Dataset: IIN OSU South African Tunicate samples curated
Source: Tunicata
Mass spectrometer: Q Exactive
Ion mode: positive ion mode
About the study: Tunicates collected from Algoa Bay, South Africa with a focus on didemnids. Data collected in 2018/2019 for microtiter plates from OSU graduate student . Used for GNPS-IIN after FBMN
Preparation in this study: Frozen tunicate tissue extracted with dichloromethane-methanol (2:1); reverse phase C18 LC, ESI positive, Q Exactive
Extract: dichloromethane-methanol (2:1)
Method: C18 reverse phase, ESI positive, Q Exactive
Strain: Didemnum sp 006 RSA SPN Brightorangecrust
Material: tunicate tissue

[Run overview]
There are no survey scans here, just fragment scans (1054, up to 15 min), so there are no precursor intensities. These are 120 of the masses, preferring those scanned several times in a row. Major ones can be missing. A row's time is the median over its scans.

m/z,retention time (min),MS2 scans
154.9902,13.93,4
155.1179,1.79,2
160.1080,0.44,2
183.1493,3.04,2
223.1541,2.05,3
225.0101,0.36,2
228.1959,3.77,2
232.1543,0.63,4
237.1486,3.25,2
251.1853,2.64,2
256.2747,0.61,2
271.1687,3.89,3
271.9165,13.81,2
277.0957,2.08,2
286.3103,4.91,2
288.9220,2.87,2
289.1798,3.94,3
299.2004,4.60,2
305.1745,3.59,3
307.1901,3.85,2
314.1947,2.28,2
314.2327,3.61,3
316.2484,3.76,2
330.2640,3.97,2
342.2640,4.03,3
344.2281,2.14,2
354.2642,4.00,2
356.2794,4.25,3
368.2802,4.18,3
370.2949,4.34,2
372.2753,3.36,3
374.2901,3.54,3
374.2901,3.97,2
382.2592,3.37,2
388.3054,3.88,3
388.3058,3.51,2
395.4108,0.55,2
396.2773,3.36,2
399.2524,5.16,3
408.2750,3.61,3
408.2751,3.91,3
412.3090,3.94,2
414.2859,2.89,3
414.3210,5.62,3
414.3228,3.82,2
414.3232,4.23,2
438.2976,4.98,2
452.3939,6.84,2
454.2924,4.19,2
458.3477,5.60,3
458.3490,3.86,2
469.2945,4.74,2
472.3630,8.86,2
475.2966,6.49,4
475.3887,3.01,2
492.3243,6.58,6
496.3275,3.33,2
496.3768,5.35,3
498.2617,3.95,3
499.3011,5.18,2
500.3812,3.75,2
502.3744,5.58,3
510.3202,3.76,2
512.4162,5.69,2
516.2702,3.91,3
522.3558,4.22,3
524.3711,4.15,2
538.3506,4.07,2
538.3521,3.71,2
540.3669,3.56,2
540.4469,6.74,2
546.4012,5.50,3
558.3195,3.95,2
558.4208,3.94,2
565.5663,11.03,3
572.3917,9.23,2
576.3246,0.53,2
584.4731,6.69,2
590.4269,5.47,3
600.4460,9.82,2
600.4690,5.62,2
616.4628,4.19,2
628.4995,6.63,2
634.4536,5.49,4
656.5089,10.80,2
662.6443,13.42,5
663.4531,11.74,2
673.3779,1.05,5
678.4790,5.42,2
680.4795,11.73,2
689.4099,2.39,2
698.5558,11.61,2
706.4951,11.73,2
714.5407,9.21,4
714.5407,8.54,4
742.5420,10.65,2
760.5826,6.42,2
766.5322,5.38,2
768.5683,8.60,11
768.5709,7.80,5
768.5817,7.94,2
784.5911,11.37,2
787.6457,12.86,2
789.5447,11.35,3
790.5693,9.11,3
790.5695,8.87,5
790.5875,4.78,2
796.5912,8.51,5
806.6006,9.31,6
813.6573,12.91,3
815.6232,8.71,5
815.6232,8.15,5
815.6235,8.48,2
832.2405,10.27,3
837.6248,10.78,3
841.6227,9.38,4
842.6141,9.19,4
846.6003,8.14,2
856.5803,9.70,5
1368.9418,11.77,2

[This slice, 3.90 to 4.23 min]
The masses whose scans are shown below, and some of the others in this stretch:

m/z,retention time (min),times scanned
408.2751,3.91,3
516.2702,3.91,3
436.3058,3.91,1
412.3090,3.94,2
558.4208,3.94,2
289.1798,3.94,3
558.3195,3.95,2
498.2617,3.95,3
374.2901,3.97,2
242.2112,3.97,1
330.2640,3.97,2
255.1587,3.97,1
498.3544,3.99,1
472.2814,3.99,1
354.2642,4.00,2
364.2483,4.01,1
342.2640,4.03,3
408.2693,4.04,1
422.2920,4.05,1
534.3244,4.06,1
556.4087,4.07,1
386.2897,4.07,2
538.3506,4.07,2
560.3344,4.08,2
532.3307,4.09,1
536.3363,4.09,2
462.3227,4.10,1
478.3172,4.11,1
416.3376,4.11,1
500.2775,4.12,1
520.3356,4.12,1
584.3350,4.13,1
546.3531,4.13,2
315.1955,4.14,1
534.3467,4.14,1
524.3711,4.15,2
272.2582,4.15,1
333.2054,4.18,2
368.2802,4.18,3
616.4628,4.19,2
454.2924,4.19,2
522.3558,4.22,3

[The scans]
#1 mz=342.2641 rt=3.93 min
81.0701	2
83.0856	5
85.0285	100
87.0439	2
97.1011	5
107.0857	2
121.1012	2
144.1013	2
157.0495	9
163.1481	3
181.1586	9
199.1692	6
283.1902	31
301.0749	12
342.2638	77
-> CAR 12:1, C19H35NO4, [M+H]+; acylcarnitine by its class-specific fragments.
Peak assignments: 83.0856 = C6H11+; 85.0285 = C4H5O2+; 97.1011 = C7H13+; 157.0495 = C7H9O4+; 181.1586 = C12H21O+; 199.1692 = C12H23O2+; 283.1902 = C16H27O4+ (C3H9N lost); 342.2638 = precursor

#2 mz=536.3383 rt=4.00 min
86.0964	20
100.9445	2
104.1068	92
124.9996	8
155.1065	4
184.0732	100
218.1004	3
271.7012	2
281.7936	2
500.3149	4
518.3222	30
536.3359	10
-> A weak lead: LPC 18:2;O, C26H50NO8P, [M+H]+. Confidence 0.95.
Peak assignments: 86.0964 = C5H12N+; 104.1068 = C5H14NO+; 124.9996 = C2H6O4P+; 184.0732 = C5H15NO4P+; 500.3149 = C26H47NO6P+ (2 H2O lost); 518.3222 = C26H49NO7P+ (H2O lost); 536.3359 = precursor

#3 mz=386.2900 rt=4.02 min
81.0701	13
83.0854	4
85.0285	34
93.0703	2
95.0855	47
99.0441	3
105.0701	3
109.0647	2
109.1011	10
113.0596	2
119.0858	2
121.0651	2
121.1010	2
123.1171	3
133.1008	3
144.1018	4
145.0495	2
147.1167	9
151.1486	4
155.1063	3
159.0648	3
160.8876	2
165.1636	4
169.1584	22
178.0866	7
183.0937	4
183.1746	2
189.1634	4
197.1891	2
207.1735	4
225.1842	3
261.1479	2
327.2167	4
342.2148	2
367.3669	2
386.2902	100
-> Level 3: CAR 14:1;O | C21H39NO5 | [M+H]+.
Peak assignments: 81.0701 = C6H9+; 83.0854 = C6H11+; 85.0285 = C4H5O2+; 93.0703 = C7H9+; 95.0855 = C7H11+; 99.0441 = C5H7O2+; 105.0701 = C8H9+; 109.0647 = C7H9O+; 109.1011 = C8H13+; 113.0596 = C6H9O2+; 119.0858 = C9H11+; 121.0651 = C8H9O+; 121.1010 = C9H13+; 123.1171 = C9H15+; 133.1008 = C10H13+; 144.1018 = C7H14NO2+; 145.0495 = C6H9O4+; 147.1167 = C11H15+; 151.1486 = C11H19+; 155.1063 = C9H15O2+; 159.0648 = C7H11O4+; 165.1636 = C12H21+; 169.1584 = C11H21O+; 178.0866 = C10H12NO2+; 183.1746 = C12H23O+; 189.1634 = C14H21+; 207.1735 = C14H23O+; 225.1842 = C14H25O2+; 327.2167 = C18H31O5+ (C3H9N lost); 386.2902 = precursor

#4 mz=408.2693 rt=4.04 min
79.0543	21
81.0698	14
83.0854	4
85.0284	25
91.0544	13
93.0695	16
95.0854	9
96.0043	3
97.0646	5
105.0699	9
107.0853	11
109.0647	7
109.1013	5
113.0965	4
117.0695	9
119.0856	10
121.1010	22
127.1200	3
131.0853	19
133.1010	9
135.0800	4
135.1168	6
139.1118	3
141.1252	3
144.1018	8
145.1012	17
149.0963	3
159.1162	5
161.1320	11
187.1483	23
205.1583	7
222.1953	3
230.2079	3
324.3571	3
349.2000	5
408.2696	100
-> Tentative composition C21H39NNaO5+. This ion alone may not settle the call. Confidence 0.59.
Peak assignments: 79.0543 = C6H7+; 81.0698 = C6H9+; 83.0854 = C6H11+; 85.0284 = C4H5O2+; 91.0544 = C7H7+; 93.0695 = C7H9+; 95.0854 = C7H11+; 97.0646 = C6H9O+; 105.0699 = C8H9+; 107.0853 = C8H11+; 109.0647 = C7H9O+; 109.1013 = C8H13+; 113.0965 = C7H13O+; 117.0695 = C9H9+; 119.0856 = C9H11+; 121.1010 = C9H13+; 131.0853 = C10H11+; 133.1010 = C10H13+; 135.0800 = C9H11O+; 135.1168 = C10H15+; 139.1118 = C9H15O+; 144.1018 = C7H14NO2+; 145.1012 = C11H13+; 149.0963 = C10H13O+; 159.1162 = C12H15+; 161.1320 = C12H17+; 187.1483 = C14H19+; 205.1583 = C14H21O+; 349.2000 = C18H30NaO5+ (C3H9N lost); 408.2696 = precursor

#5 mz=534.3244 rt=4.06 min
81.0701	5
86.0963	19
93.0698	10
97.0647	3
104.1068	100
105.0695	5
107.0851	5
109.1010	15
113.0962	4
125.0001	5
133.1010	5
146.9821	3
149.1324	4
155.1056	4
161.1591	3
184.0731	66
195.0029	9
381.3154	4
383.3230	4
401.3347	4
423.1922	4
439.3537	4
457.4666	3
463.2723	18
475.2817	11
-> Fragments with one fitting formula: 133.1010 C10H13+, 109.1010 C8H13+, 107.0851 C8H11+, 104.1068 C5H14NO+, 93.0698 C7H9+, 86.0963 C5H12N+. Formula: undetermined. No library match.

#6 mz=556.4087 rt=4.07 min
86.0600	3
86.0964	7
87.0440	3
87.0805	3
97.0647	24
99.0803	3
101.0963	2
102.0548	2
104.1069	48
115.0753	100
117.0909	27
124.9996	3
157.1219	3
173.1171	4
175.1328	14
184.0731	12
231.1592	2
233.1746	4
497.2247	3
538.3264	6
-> Fragments with one fitting formula: 104.1069 C5H14NO+, 97.0647 C6H9O+, 86.0964 C5H12N+. Ranked ion formulas (unconfirmed): C26H59N3O7P+ 0.11. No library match.

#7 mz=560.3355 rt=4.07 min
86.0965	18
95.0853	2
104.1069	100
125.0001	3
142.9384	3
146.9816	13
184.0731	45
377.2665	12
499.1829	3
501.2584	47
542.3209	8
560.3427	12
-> Probably LPC 18:1;O, C26H52NO8P, as [M+Na]+. Confidence 0.87.
Peak assignments: 86.0965 = C5H12N+; 104.1069 = C5H14NO+; 146.9816 = C2H5NaO4P+; 501.2584 = C23H43NaO8P+ (C3H9N lost); 542.3209 = C26H50NNaO7P+ (H2O lost)

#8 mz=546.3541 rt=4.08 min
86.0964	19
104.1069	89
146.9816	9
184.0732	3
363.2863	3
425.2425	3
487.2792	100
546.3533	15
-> A weak lead: LPC 18:0, C26H54NO7P, [M+Na]+. Confidence 0.69.
Peak assignments: 86.0964 = C5H12N+; 104.1069 = C5H14NO+; 146.9816 = C2H5NaO4P+; 487.2792 = C23H45NaO7P+ (C3H9N lost); 546.3533 = precursor

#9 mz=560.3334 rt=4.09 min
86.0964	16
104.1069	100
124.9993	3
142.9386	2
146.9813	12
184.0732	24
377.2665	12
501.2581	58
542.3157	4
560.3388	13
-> Probably LPC 18:1;O, C26H52NO8P, as [M+Na]+. This ion alone may not settle the call. Confidence 0.84.
Peak assignments: 86.0964 = C5H12N+; 104.1069 = C5H14NO+; 146.9813 = C2H5NaO4P+; 501.2581 = C23H43NaO8P+ (C3H9N lost)

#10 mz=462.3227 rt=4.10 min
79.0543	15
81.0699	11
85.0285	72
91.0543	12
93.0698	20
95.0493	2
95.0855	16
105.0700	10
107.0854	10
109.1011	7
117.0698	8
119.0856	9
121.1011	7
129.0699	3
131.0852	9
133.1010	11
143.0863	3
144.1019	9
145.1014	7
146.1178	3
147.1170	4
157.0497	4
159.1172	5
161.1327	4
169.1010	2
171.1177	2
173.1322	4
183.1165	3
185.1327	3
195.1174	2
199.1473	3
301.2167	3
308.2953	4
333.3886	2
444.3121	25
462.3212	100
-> A weak lead: CAR 20:5;O, C27H43NO5, [M+H]+. Confidence 0.76.
Peak assignments: 79.0543 = C6H7+; 81.0699 = C6H9+; 85.0285 = C4H5O2+; 91.0543 = C7H7+; 93.0698 = C7H9+; 95.0855 = C7H11+; 105.0700 = C8H9+; 107.0854 = C8H11+; 109.1011 = C8H13+; 117.0698 = C9H9+; 119.0856 = C9H11+; 121.1011 = C9H13+; 131.0852 = C10H11+; 133.1010 = C10H13+; 144.1019 = C7H14NO2+; 145.1014 = C11H13+; 146.1178 = C7H16NO2+; 147.1170 = C11H15+; 157.0497 = C7H9O4+; 159.1172 = C12H15+; 161.1327 = C12H17+; 173.1322 = C13H17+; 183.1165 = C14H15+; 185.1327 = C14H17+; 308.2953 = C20H38NO+; 444.3121 = C27H42NO4+ (H2O lost); 462.3212 = precursor

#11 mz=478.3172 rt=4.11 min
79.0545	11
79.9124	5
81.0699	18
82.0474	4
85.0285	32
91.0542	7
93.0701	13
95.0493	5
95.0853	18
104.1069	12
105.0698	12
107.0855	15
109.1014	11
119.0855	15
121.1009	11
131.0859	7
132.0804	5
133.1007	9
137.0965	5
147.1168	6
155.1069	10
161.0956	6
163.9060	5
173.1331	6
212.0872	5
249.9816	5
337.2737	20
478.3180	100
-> Ranked ion formulas (unconfirmed): C27H44NO6+ 0.81. Assuming C27H44NO6+: assigned product ions: 337.2737 C21H37O3+, 173.1331 C13H17+, 161.0956 C11H13O+, 155.1069 C9H15O2+, 147.1168 C11H15+, 137.0965 C9H13O+, 133.1007 C10H13+, 132.0804 C9H10N+, 131.0859 C10H11+, 121.1009 C9H13+, 119.0855 C9H11+, 109.1014 C8H13+, 107.0855 C8H11+, 105.0698 C8H9+, 104.1069 C5H14NO+, 95.0853 C7H11+, 95.0493 C6H7O+, 93.0701 C7H9+, 91.0542 C7H7+, 85.0285 C4H5O2+, 81.0699 C6H9+, 79.0545 C6H7+. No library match.

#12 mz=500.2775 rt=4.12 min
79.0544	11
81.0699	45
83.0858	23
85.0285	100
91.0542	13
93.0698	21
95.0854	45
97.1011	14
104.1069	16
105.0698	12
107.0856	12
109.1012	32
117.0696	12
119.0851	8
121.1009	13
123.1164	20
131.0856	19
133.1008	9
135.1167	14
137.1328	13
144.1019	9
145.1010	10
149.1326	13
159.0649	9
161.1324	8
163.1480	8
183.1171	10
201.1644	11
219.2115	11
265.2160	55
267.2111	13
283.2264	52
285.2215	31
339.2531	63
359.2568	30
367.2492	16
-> Elutes with scan 10, and together they fit one molecule, C27H43NO5, as [M+H]+ there and [M+K]+ here. A weak lead: CAR 20:5;O, C27H43NO5, [M+K]+. This ion alone may not settle the call. Confidence 0.66.
Peak assignments: 79.0544 = C6H7+; 81.0699 = C6H9+; 83.0858 = C6H11+; 85.0285 = C4H5O2+; 91.0542 = C7H7+; 93.0698 = C7H9+; 95.0854 = C7H11+; 97.1011 = C7H13+; 104.1069 = C5H14NO+; 105.0698 = C8H9+; 107.0856 = C8H11+; 109.1012 = C8H13+; 117.0696 = C9H9+; 119.0851 = C9H11+; 121.1009 = C9H13+; 123.1164 = C9H15+; 131.0856 = C10H11+; 133.1008 = C10H13+; 135.1167 = C10H15+; 137.1328 = C10H17+; 144.1019 = C7H14NO2+; 145.1010 = C11H13+; 149.1326 = C11H17+; 159.0649 = C7H11O4+; 161.1324 = C12H17+; 163.1480 = C12H19+; 183.1171 = C14H15+; 201.1644 = C15H21+; 219.2115 = C16H27+; 265.2160 = C17H29O2+; 267.2111 = C20H27+; 283.2264 = C17H31O3+; 285.2215 = C20H29O+; 339.2531 = C20H35O4+; 359.2568 = C23H35O3+; 367.2492 = C21H35O5+

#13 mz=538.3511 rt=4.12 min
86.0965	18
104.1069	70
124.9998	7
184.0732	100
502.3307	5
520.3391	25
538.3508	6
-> Elutes with scan 7, and the two masses fit one molecule, C26H52NO8P, as [M+Na]+ there and [M+H]+ here. Lipid LPC 18:1;O (C26H52NO8P, [M+H]+); chains and positions are not fixed. Confidence 0.91.
Peak assignments: 86.0965 = C5H12N+; 104.1069 = C5H14NO+; 124.9998 = C2H6O4P+; 184.0732 = C5H15NO4P+; 502.3307 = C26H49NO6P+ (2 H2O lost); 520.3391 = C26H51NO7P+ (H2O lost); 538.3508 = precursor

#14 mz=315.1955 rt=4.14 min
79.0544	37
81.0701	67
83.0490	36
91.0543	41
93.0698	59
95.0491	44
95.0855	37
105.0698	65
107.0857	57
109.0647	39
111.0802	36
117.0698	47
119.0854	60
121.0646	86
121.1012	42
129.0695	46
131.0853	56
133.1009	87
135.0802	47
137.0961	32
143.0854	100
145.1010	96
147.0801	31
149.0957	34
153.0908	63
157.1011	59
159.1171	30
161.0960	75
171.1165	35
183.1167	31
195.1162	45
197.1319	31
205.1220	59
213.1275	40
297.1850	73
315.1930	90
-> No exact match. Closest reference: 4-Androsten-11beta-ol-3,17-dione, CC12CC(O)C3C(CCC4=CC(=O)CCC43C)C1CCC2=O ([M+H]+ 303.1955), shifted by +12.0000 (+C). So [M+H]+ of C20H26O3. The scaffold is a hypothesis.
Peak assignments: 79.0544 = C6H7+; 81.0701 = C6H9+; 83.0490 = C5H7O+; 91.0543 = C7H7+; 93.0698 = C7H9+; 95.0491 = C6H7O+; 95.0855 = C7H11+; 105.0698 = C8H9+; 107.0857 = C8H11+; 109.0647 = C7H9O+; 117.0698 = C9H9+; 119.0854 = C9H11+; 121.0646 = C8H9O+; 121.1012 = C9H13+; 129.0695 = C10H9+; 131.0853 = C10H11+; 133.1009 = C10H13+; 135.0802 = C9H11O+; 143.0854 = C11H11+; 145.1010 = C11H13+; 147.0801 = C10H11O+; 149.0957 = C10H13O+; 157.1011 = C12H13+; 159.1171 = C12H15+; 161.0960 = C11H13O+; 171.1165 = C13H15+; 183.1167 = C14H15+; 195.1162 = C15H15+; 197.1319 = C15H17+; 315.1930 = precursor

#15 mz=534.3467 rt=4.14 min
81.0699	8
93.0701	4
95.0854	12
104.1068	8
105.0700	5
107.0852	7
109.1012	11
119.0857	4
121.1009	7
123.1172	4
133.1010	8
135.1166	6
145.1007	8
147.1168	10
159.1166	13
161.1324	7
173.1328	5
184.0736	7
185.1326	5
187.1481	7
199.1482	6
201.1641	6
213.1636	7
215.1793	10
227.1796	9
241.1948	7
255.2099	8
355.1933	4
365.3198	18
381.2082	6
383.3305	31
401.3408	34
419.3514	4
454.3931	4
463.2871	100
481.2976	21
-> Ion C27H52NO7S+, likely [M+NH4]+ of C27H48O7S; structure open. Confidence 0.98. Class: Steroids and steroid derivatives.
Structure candidates for C27H48O7S [M+NH4]+, most likely first: CC(CCCC(C)C1CCC2C3C(O)CC4CC(O)CCC4(C)C3CC(O)C12C)COS(=O)(=O)O (in silico) 13%; other 87%
Peak assignments: 81.0699 = C6H9+; 93.0701 = C7H9+; 95.0854 = C7H11+; 105.0700 = C8H9+; 107.0852 = C8H11+; 109.1012 = C8H13+; 119.0857 = C9H11+; 121.1009 = C9H13+; 133.1010 = C10H13+; 135.1166 = C10H15+; 145.1007 = C11H13+; 147.1168 = C11H15+; 159.1166 = C12H15+; 161.1324 = C12H17+; 173.1328 = C13H17+; 185.1326 = C14H17+; 187.1481 = C14H19+; 199.1482 = C15H19+; 201.1641 = C15H21+; 213.1636 = C16H21+; 215.1793 = C16H23+; 227.1796 = C17H23+; 241.1948 = C18H25+; 255.2099 = C19H27+; 463.2871 = C27H43O4S+; 481.2976 = C27H45O5S+ (2 H2O + NH3 lost)

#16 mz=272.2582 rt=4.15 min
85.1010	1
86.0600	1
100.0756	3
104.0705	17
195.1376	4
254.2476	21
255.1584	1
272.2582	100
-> Ion C16H34NO2+, likely [M+H]+ of C16H33NO2; structure open. Confidence 0.89.
Structure candidates for C16H33NO2 [M+H]+, most likely first: 2-(Dodecyldimethylammonio)acetate, CCCCCCCCCCCC[N+](C)(C)CC(=O)[O-] 45%; 4-dodecyl-4-oxidomorpholin-4-ium, CCCCCCCCCCCC[N+]1([O-])CCOCC1 6%; other 49%
Peak assignments: 85.1010 = C6H13+; 86.0600 = C4H8NO+; 100.0756 = C5H10NO+; 104.0705 = C4H10NO2+; 254.2476 = C16H32NO+ (H2O lost); 272.2582 = precursor

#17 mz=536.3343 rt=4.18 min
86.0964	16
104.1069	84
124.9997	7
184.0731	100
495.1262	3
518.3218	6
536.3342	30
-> A weak lead: LPC 18:2;O, C26H50NO8P, [M+H]+. Confidence 0.95.
Peak assignments: 86.0964 = C5H12N+; 104.1069 = C5H14NO+; 124.9997 = C2H6O4P+; 184.0731 = C5H15NO4P+; 518.3218 = C26H49NO7P+ (H2O lost); 536.3342 = precursor

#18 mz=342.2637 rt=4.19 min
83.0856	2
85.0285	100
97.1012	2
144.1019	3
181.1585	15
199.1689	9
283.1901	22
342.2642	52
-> Level 3: CAR 12:1 | C19H35NO4 | [M+H]+. Double-bond position and branching are not determined.
Peak assignments: 85.0285 = C4H5O2+; 181.1585 = C12H21O+; 199.1689 = C12H23O2+; 283.1901 = C16H27O4+ (C3H9N lost); 342.2642 = precursor

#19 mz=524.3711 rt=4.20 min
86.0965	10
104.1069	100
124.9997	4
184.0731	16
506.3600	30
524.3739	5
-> Elutes with scan 8, and together they fit one molecule, C26H54NO7P, as [M+Na]+ there and [M+H]+ here. That would make the ion C26H55NO7P+.
Peak assignments: 86.0965 = C5H12N+; 104.1069 = C5H14NO+; 124.9997 = C2H6O4P+; 184.0731 = C5H15NO4P+; 506.3600 = C26H53NO6P+ (H2O lost); 524.3739 = precursor

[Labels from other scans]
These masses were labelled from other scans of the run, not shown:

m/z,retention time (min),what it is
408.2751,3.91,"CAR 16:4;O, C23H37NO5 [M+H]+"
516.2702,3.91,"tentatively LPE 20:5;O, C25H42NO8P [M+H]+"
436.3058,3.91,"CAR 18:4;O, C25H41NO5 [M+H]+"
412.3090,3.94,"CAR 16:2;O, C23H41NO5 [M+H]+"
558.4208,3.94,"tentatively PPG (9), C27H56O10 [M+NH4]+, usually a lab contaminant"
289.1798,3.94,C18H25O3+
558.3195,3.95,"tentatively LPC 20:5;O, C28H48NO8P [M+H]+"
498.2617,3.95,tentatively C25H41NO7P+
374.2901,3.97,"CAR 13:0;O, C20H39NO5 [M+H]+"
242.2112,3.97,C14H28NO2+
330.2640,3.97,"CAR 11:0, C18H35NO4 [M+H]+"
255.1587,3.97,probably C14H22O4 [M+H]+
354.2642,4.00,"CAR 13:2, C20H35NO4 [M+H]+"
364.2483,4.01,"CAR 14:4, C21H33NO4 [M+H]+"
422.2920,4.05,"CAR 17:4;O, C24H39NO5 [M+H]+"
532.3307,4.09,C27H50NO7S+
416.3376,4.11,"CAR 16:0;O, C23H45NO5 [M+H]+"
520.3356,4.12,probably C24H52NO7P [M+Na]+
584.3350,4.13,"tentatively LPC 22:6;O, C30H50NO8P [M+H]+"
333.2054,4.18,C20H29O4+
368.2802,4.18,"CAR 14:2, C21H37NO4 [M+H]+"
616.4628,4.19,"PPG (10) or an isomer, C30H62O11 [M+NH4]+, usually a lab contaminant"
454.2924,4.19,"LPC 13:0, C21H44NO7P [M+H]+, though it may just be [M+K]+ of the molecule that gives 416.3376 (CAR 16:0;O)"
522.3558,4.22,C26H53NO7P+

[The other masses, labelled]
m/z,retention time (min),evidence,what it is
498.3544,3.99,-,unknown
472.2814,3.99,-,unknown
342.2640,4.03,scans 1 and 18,"CAR 12:1, C19H35NO4 [M+H]+"
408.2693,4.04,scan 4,tentatively C21H39NNaO5+
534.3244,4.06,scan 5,unknown
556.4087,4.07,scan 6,unknown
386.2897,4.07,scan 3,"CAR 14:1;O, C21H39NO5 [M+H]+"
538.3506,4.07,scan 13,"LPC 18:1;O, C26H52NO8P [M+H]+"
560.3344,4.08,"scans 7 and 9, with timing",probably [M+Na]+ of the molecule that gives 538.3506 (LPC 18:1;O)
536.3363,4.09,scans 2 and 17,"tentatively LPC 18:2;O, C26H50NO8P [M+H]+"
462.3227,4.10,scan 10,"tentatively CAR 20:5;O, C27H43NO5 [M+H]+"
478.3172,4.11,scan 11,unknown
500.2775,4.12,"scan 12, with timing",probably [M+K]+ of the molecule that gives 462.3227 (tentatively CAR 20:5;O)
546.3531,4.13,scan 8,"tentatively LPC 18:0, C26H54NO7P [M+Na]+"
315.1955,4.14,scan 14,probably C20H26O3 [M+H]+
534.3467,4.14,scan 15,probably C27H48O7S [M+NH4]+
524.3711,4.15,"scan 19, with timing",probably [M+H]+ of the molecule that gives 546.3531 (tentatively LPC 18:0)
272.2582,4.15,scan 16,probably C16H33NO2 [M+H]+

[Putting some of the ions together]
- At 4.07 min, 2 masses probably come from one molecule, LPC 18:1;O (C26H52NO8P): 538.3506 [M+H]+ and 560.3344 [M+Na]+.
- At 4.10 min, 2 masses probably come from one molecule, tentatively CAR 20:5;O (C27H43NO5): 462.3227 [M+H]+ and 500.2775 [M+K]+.
- At 4.13 min, 2 masses probably come from one molecule, tentatively LPC 18:0 (C26H54NO7P): 546.3531 [M+Na]+ and 524.3711 [M+H]+.